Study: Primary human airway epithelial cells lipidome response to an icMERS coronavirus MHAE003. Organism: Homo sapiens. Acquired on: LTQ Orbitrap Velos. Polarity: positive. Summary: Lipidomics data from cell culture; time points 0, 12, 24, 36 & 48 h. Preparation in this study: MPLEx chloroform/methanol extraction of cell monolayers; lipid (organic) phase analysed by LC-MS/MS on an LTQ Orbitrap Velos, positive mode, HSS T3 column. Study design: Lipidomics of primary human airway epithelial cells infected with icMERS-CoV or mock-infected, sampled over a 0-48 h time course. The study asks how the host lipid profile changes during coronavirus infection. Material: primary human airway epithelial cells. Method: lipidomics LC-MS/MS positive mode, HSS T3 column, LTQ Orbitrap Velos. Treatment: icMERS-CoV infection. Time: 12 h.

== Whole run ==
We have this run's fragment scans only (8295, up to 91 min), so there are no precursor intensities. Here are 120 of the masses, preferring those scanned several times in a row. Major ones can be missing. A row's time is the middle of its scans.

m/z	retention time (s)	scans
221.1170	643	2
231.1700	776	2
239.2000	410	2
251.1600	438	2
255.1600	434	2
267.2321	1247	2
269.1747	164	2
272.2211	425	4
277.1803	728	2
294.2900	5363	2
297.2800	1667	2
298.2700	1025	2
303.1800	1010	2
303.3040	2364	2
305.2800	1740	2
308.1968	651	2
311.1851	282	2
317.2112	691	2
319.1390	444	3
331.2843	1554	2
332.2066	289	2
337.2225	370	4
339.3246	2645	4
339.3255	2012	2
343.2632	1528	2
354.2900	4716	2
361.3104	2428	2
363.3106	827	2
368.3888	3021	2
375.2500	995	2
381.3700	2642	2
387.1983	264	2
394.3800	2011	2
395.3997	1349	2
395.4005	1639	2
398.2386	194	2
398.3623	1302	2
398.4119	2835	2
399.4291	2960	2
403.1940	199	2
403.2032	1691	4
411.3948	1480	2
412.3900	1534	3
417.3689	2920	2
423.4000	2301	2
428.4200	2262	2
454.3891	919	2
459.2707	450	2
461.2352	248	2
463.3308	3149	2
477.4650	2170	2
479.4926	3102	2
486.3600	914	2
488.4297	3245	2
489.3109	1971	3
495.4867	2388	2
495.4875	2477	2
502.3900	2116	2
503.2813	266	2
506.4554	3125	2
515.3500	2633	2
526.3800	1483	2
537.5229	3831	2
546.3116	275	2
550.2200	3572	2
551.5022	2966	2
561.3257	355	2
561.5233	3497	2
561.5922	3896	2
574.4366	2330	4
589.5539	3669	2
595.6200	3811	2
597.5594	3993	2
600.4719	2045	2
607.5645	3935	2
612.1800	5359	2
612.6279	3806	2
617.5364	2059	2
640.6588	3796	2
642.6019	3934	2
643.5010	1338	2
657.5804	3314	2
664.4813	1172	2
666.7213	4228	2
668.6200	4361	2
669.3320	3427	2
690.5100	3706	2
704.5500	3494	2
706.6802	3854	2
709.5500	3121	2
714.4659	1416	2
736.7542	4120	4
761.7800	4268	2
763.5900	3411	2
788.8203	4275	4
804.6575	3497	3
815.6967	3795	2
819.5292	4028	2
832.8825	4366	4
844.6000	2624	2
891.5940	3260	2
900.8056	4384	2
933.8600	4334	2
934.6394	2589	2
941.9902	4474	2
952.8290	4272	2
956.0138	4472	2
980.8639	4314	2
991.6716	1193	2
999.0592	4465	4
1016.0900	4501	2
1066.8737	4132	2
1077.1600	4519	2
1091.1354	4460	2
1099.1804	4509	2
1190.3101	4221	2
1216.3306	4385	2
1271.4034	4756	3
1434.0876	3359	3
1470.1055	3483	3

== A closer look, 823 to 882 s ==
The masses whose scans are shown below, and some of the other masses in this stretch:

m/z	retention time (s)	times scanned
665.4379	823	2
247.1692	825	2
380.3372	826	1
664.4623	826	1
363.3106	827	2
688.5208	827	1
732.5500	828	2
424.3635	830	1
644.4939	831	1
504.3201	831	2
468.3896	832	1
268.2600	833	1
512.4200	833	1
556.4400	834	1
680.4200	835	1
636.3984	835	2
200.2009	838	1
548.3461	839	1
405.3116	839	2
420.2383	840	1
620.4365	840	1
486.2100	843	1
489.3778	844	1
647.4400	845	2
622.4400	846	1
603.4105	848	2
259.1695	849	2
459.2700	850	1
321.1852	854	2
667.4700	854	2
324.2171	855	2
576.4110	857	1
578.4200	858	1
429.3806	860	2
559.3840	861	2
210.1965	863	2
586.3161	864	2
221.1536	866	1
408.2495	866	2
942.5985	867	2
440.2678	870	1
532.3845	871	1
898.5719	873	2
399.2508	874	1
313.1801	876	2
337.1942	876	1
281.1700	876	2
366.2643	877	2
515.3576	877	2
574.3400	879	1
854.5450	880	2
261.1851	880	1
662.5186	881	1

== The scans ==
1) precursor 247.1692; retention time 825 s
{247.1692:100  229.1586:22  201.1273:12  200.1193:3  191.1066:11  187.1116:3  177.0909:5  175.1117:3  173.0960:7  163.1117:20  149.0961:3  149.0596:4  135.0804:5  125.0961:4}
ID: Peaks explained: 229.1586 C16H21O+, 201.1273 C14H17O+, 163.1117 C11H15O+. C16H23O2+; most likely C16H22O2 as [M+H]+. No structure assigned.

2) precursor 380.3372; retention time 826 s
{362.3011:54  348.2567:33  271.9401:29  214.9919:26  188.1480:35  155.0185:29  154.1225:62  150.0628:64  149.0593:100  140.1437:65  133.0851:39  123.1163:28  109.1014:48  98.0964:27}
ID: Ion formula probably C20H46NO5+. Another ion of the same compound would help confirm this.

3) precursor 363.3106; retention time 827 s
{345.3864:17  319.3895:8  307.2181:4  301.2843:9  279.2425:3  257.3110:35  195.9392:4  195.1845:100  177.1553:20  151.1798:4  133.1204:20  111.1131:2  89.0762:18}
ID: Composition C20H43O5+; not identified further. A better scan would help confirm this. Much of the strong signal is not assigned to this ion.

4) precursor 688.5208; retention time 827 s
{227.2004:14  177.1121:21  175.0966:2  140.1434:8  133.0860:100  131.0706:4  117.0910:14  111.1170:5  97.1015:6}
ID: Assigned ions: 227.2004 C14H27O2+, 177.1121 C8H17O4+, 133.0860 C6H13O3+, 117.0910 C6H13O2+, 111.1170 C8H15+, 97.1015 C7H13+. [M+NH4]+ of C34H70O12; a weak lead is CCCCCCCCCCCCOCCOCCOCCOCCOCCOCCOCCOCCOCCOCCOCCO or something close to it. Class: Organooxygen compounds.

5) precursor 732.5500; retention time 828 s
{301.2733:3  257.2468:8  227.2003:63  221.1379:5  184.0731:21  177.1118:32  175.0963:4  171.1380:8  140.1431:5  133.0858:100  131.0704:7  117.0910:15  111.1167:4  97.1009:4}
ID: Fragment formulas: 227.2003 C14H27O2+, 177.1118 C8H17O4+, 133.0858 C6H13O3+. [M+NH4]+ of C36H74O13; a weak lead is CCCCCCCCCCCCOCCOCCOCCOCCOCCOCCOCCOCCOCCOCCOCCOCCO or something close to it. Class: Organooxygen compounds.

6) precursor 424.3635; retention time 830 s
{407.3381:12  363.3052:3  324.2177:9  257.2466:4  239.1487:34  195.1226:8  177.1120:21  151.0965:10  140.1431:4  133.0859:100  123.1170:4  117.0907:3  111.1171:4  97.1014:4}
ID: Mass differences fit NH3 to 407.3381. Peaks explained: 407.3381 C22H47O6+, 239.1487 C10H23O6+, 195.1226 C8H19O5+, 151.0965 C6H15O4+, 111.1171 C8H15+. [M+NH4]+ of C22H46O6; probably Laureth-5, CCCCCCCCCCCCOCCOCCOCCOCCOCCO or a near isomer. Class: Organooxygen compounds.

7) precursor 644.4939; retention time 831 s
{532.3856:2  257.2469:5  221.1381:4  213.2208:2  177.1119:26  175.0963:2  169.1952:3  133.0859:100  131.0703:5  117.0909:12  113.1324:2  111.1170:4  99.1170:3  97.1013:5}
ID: Fragment formulas: 257.2469 C16H33O2+, 177.1119 C8H17O4+, 133.0859 C6H13O3+, 131.0703 C6H11O3+, 117.0909 C6H13O2+, 97.1013 C7H13+. [M+NH4]+ of C32H66O11; a weak lead is CCCCCCCCCCCCOCCOCCOCCOCCOCCOCCOCCOCCOCCOCCO or something close to it. Class: Organooxygen compounds.

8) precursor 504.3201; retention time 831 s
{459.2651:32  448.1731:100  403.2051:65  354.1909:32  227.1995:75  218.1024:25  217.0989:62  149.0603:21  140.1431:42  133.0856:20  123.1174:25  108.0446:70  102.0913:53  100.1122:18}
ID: Mass differences fit C2H7N to 459.2651. Low-mass fragments fit 140.1431 C9H18N+, 123.1174 C9H15+, 100.1122 C6H14N+.

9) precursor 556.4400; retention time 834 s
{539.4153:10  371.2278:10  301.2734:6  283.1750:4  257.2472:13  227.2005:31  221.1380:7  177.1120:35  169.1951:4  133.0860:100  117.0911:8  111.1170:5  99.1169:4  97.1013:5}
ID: Mass differences fit NH3 to 539.4153. Fragments: 257.2472 C16H33O2+, 227.2005 C14H27O2+, 177.1120 C8H17O4+, 133.0860 C6H13O3+. [M+NH4]+ of C28H58O9; a weak lead is Octaethylene glycol monododecyl ether, CCCCCCCCCCCCOCCOCCOCCOCCOCCOCCOCCOCCO or something close to it. Class: Organooxygen compounds.

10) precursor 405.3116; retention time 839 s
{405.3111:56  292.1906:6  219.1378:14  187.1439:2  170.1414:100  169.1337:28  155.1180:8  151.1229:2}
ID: Candidate ion formulas, none certain: C24H41N2O3+ 0.67. If right, neutral C24H40N2O3, [M+H]+. Under C24H41N2O3+: fragments: 219.1378 C14H19O2+, 169.1337 C9H17N2O+.

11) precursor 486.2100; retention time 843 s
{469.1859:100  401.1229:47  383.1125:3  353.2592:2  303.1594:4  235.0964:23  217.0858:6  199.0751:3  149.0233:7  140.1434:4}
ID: Mass differences fit NH3 to 469.1859. Assigned ions: 469.1859 C26H29O8+, 401.1229 C21H21O8+, 235.0964 C13H15O4+, 217.0858 C13H13O3+, 149.0233 C8H5O3+. C26H32NO8+; most likely C26H28O8 as [M+NH4]+. No structure assigned.
Chance of each structure for C26H28O8 [M+NH4]+: 17% CC1(C)COC(=O)c2cccc(c2)C(=O)OCC(C)(C)COC(=O)c2cccc(c2)C(=O)OC1; 16% CC1(C)COC(=O)c2ccc(cc2)C(=O)OCC(C)(C)COC(=O)c2ccc(cc2)C(=O)OC1; 15% O=C1OCCCCCOC(=O)c2ccc(cc2)C(=O)OCCCCCOC(=O)c2ccc1cc2; 4% CC1(C)COC(=O)c2ccccc2C(=O)OCC(C)(C)COC(=O)c2ccccc2C(=O)OC1; 48% something else

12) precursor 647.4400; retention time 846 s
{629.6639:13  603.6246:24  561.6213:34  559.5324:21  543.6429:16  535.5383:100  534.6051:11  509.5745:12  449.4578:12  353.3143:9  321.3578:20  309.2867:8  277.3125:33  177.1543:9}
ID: Composition C34H63O11+; not identified further. A better scan would help confirm this. Much of the strong signal is not assigned to this ion.

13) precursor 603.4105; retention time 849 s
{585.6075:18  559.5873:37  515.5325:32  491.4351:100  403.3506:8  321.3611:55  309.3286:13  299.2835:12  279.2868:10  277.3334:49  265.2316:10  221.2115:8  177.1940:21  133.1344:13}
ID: Ion formula probably C32H59O10+. A better scan would help confirm this. Much of the strong signal is not assigned to this ion.

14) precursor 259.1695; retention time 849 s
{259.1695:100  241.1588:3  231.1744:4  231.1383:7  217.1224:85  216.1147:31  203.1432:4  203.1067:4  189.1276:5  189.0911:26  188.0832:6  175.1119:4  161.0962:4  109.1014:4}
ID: Assigned ions: 231.1383 C15H19O2+, 217.1224 C14H17O2+, 189.1276 C13H17O+, 189.0911 C12H13O2+. Composition C17H23O2+; not identified further.

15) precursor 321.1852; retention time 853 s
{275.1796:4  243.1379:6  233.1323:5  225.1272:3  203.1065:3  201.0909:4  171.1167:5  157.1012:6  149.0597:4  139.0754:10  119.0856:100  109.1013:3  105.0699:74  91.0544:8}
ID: Fragments: 243.1379 C16H19O2+, 157.1012 C12H13+, 139.0754 C8H11O2+, 119.0856 C9H11+, 105.0699 C8H9+, 91.0544 C7H7+. C22H25O2+; most likely C22H24O2 as [M+H]+. No structure assigned.

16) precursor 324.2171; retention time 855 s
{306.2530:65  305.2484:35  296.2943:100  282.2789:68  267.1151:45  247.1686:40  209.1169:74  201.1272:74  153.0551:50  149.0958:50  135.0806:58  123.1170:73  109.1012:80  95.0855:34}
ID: Composition C18H30NO4+; not identified further. A better scan would help confirm this.

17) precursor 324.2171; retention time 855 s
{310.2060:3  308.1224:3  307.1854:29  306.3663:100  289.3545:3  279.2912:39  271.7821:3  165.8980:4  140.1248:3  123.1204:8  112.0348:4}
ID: Ion formula probably C18H30NO4+. A better scan would help confirm this. Much of the strong signal is not assigned to this ion.

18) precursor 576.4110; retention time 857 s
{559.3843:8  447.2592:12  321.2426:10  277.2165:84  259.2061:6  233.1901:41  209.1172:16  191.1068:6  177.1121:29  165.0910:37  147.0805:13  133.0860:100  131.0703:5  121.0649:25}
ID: Assigned product ions: 277.2165 C18H29O2+, 233.1901 C16H25O+, 177.1121 C8H17O4+, 165.0910 C10H13O2+, 133.0860 C6H13O3+, 121.0649 C8H9O+. Tentatively Anapoe-X-114, CC(C)(C)CC(C)(C)c1ccc(OCCOCCOCCOCCOCCOCCOCCOCCO)cc1 (C30H54O9, [M+NH4]+). Class: Benzene and substituted derivatives.
Chance of each structure for C30H54O9 [M+NH4]+: 61% Anapoe-X-114, CC(C)(C)CC(C)(C)c1ccc(OCCOCCOCCOCCOCCOCCOCCOCCO)cc1; 39% something else

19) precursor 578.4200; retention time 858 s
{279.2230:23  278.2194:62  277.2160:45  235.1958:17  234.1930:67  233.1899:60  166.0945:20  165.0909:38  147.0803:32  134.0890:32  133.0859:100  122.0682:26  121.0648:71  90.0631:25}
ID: Not annotated.

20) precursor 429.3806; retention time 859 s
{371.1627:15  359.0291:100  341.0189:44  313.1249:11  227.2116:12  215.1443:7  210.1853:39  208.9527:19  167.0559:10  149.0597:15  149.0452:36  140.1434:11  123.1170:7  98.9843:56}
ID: Reads as siloxane background ion.

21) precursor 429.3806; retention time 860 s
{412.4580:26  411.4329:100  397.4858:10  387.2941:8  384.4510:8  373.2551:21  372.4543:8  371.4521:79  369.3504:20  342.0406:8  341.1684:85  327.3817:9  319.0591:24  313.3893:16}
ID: Reads as siloxane background ion. A better scan would help confirm this.

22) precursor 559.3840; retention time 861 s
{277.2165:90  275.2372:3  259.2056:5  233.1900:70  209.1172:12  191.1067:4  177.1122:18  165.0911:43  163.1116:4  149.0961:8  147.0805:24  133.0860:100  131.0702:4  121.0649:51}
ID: Elutes with scan 18, and together they fit one molecule, C30H54O9, as [M+NH4]+ there and [M+H]+ here. That would make the ion C30H55O9+.

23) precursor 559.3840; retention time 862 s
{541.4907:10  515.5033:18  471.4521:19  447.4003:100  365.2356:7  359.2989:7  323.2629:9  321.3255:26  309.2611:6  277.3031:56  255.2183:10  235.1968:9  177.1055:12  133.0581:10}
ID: Elutes with scan 18, and the two masses fit one molecule, C30H54O9, as [M+NH4]+ there and [M+H]+ here. The ion is then C30H55O9+.

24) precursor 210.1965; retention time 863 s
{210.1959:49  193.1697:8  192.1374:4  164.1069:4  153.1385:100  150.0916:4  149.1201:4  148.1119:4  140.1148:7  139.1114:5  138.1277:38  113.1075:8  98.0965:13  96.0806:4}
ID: Assigned ions: 153.1385 C9H17N2+, 138.1277 C9H16N+. C12H24N3+; most likely C12H23N3 as [M+H]+. No structure assigned.

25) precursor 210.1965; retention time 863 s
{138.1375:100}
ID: Composition C12H24N3+; not identified further. A better scan would help confirm this. Much of the strong signal is not assigned to this ion.

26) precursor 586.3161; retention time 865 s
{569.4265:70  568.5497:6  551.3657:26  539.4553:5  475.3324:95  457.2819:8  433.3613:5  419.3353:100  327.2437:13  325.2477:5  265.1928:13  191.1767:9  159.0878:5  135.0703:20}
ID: Composition C36H44NO6+; not identified further. A better scan would help confirm this. Much of the strong signal is not assigned to this ion.

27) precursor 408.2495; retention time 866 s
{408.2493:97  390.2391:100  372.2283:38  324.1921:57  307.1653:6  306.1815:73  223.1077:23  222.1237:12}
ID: Mass differences fit H2O to 390.2391, 2 H2O to 372.2283. Ion formula probably C21H34N3O5+.

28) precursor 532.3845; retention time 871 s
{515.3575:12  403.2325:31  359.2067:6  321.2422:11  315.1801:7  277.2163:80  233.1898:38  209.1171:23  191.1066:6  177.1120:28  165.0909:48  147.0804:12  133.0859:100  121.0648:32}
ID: Mass differences fit NH3 to 515.3575. Fragments: 403.2325 C20H35O8+, 277.2163 C18H29O2+, 233.1898 C16H25O+, 209.1171 C12H17O3+, 165.0909 C10H13O2+, 121.0648 C8H9O+. [M+NH4]+ of C28H50O8, probably CC(C)(C)CC(C)(C)c1ccc(OCCOCCOCCOCCOCCOCCOCCO)cc1. Class: Benzene and substituted derivatives.
Chance of each structure for C28H50O8 [M+NH4]+: 74% CC(C)(C)CC(C)(C)c1ccc(OCCOCCOCCOCCOCCOCCOCCO)cc1; 26% something else

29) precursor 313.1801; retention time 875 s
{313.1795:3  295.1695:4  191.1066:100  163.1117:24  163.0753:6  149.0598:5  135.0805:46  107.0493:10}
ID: Assigned ions: 191.1066 C12H15O2+, 135.0805 C9H11O+. Composition C20H25O3+; not identified further.

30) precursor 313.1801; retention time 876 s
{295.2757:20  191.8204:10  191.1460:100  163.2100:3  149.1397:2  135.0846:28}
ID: Composition C20H25O3+; not identified further. A better scan would help confirm this. Much of the strong signal is not assigned to this ion.

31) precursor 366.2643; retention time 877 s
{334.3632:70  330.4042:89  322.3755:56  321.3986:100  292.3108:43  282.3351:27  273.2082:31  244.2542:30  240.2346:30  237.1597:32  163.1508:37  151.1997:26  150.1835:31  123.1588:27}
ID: Ion formula probably C21H36NO4+. A better scan would help confirm this.

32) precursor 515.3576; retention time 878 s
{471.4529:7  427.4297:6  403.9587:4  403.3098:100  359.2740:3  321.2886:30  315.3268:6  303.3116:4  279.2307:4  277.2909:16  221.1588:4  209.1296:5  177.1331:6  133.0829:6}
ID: Composition C28H51O8+; not identified further. A better scan would help confirm this. Much of the strong signal is not assigned to this ion.

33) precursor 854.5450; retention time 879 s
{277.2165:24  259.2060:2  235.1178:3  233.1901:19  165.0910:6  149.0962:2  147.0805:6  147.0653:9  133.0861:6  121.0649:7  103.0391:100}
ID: Assigned product ions: 277.2165 C18H29O2+, 233.1901 C16H25O+, 147.0653 C6H11O4+, 103.0391 C4H7O3+. [M+NH4]+ of C42H76O16; a weak lead is CCCCCCCCc1ccc(OCCOCCOCCOCCOCCOCCOCCOCCOCCOCCOCCOCCOCCOCC(=O)O)cc1 or something close to it.

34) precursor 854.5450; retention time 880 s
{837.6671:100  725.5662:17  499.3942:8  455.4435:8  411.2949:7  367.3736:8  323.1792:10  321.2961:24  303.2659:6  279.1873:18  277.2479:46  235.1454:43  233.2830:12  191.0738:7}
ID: Composition C42H80NO16+; not identified further. A better scan would help confirm this. Much of the strong signal is not assigned to this ion.

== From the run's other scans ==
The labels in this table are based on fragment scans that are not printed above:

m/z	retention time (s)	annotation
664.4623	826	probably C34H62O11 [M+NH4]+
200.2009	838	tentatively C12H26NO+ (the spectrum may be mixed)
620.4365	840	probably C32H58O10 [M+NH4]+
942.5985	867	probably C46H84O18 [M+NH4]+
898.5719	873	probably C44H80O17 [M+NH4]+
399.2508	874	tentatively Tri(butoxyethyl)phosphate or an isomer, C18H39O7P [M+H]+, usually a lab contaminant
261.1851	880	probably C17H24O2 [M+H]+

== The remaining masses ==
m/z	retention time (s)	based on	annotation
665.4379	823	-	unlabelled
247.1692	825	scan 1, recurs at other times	probably C16H22O2 [M+H]+ (perhaps background, or a peak's tail)
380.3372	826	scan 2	tentatively C20H46NO5+
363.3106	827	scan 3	probably C20H43O5+ (the spectrum may be mixed)
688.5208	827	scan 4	tentatively CCCCCCCCCCCCOCCOCCOCCOCCOCCOCCOCCOCCOCCOCCOCCO or an isomer, C34H70O12 [M+NH4]+, usually a lab contaminant
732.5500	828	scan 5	tentatively CCCCCCCCCCCCOCCOCCOCCOCCOCCOCCOCCOCCOCCOCCOCCOCCO or an isomer, C36H74O13 [M+NH4]+, usually a lab contaminant
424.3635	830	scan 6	likely Laureth-5 or an isomer, C22H46O6 [M+NH4]+, usually a lab contaminant
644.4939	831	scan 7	tentatively CCCCCCCCCCCCOCCOCCOCCOCCOCCOCCOCCOCCOCCOCCO or an isomer, C32H66O11 [M+NH4]+, usually a lab contaminant
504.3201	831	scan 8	unlabelled
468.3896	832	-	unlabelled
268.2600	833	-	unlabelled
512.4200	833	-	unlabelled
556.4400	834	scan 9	tentatively Octaethylene glycol monododecyl ether or an isomer, C28H58O9 [M+NH4]+, usually a lab contaminant
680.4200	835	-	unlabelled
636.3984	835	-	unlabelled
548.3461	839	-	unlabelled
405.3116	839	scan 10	unlabelled
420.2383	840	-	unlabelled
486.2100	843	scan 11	probably C26H28O8 [M+NH4]+
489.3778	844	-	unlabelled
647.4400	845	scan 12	probably C34H63O11+ (the spectrum may be mixed)
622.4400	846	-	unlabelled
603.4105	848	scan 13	tentatively C32H59O10+ (the spectrum may be mixed)
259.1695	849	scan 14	C17H23O2+
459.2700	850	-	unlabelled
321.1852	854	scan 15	probably C22H24O2 [M+H]+
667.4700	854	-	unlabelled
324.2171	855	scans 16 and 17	probably C18H30NO4+
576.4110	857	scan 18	tentatively Anapoe-X-114, C30H54O9 [M+NH4]+, usually a lab contaminant
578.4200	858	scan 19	unlabelled
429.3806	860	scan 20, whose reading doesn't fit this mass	unlabelled
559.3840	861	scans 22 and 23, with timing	probably [M+H]+ of the molecule that gives 576.4110 (tentatively Anapoe-X-114), usually a lab contaminant
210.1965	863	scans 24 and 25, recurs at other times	probably C12H23N3 [M+H]+ (perhaps background, or a peak's tail)
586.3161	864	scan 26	probably C36H44NO6+ (the spectrum may be mixed)
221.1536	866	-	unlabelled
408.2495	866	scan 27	tentatively C21H34N3O5+
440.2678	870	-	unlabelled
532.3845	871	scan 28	likely CC(C)(C)CC(C)(C)c1ccc(OCCOCCOCCOCCOCCOCCOCCO)cc1, C28H50O8 [M+NH4]+, usually a lab contaminant
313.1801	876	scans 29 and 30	C20H25O3+
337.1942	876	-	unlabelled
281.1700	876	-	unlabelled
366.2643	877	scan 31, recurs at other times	tentatively C21H36NO4+ (perhaps background, or a peak's tail)
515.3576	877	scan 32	probably C28H51O8+ (the spectrum may be mixed)
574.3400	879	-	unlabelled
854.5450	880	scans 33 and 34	tentatively CCCCCCCCc1ccc(OCCOCCOCCOCCOCCOCCOCCOCCOCCOCCOCCOCCOCCOCC(=O)O)cc1 or an isomer, C42H76O16 [M+NH4]+, usually a lab contaminant
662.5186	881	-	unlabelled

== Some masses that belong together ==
- At 857 s, 2 masses probably come from one molecule, tentatively Anapoe-X-114 (C30H54O9), usually a lab contaminant: 576.4110 [M+NH4]+ and 559.3840 [M+H]+.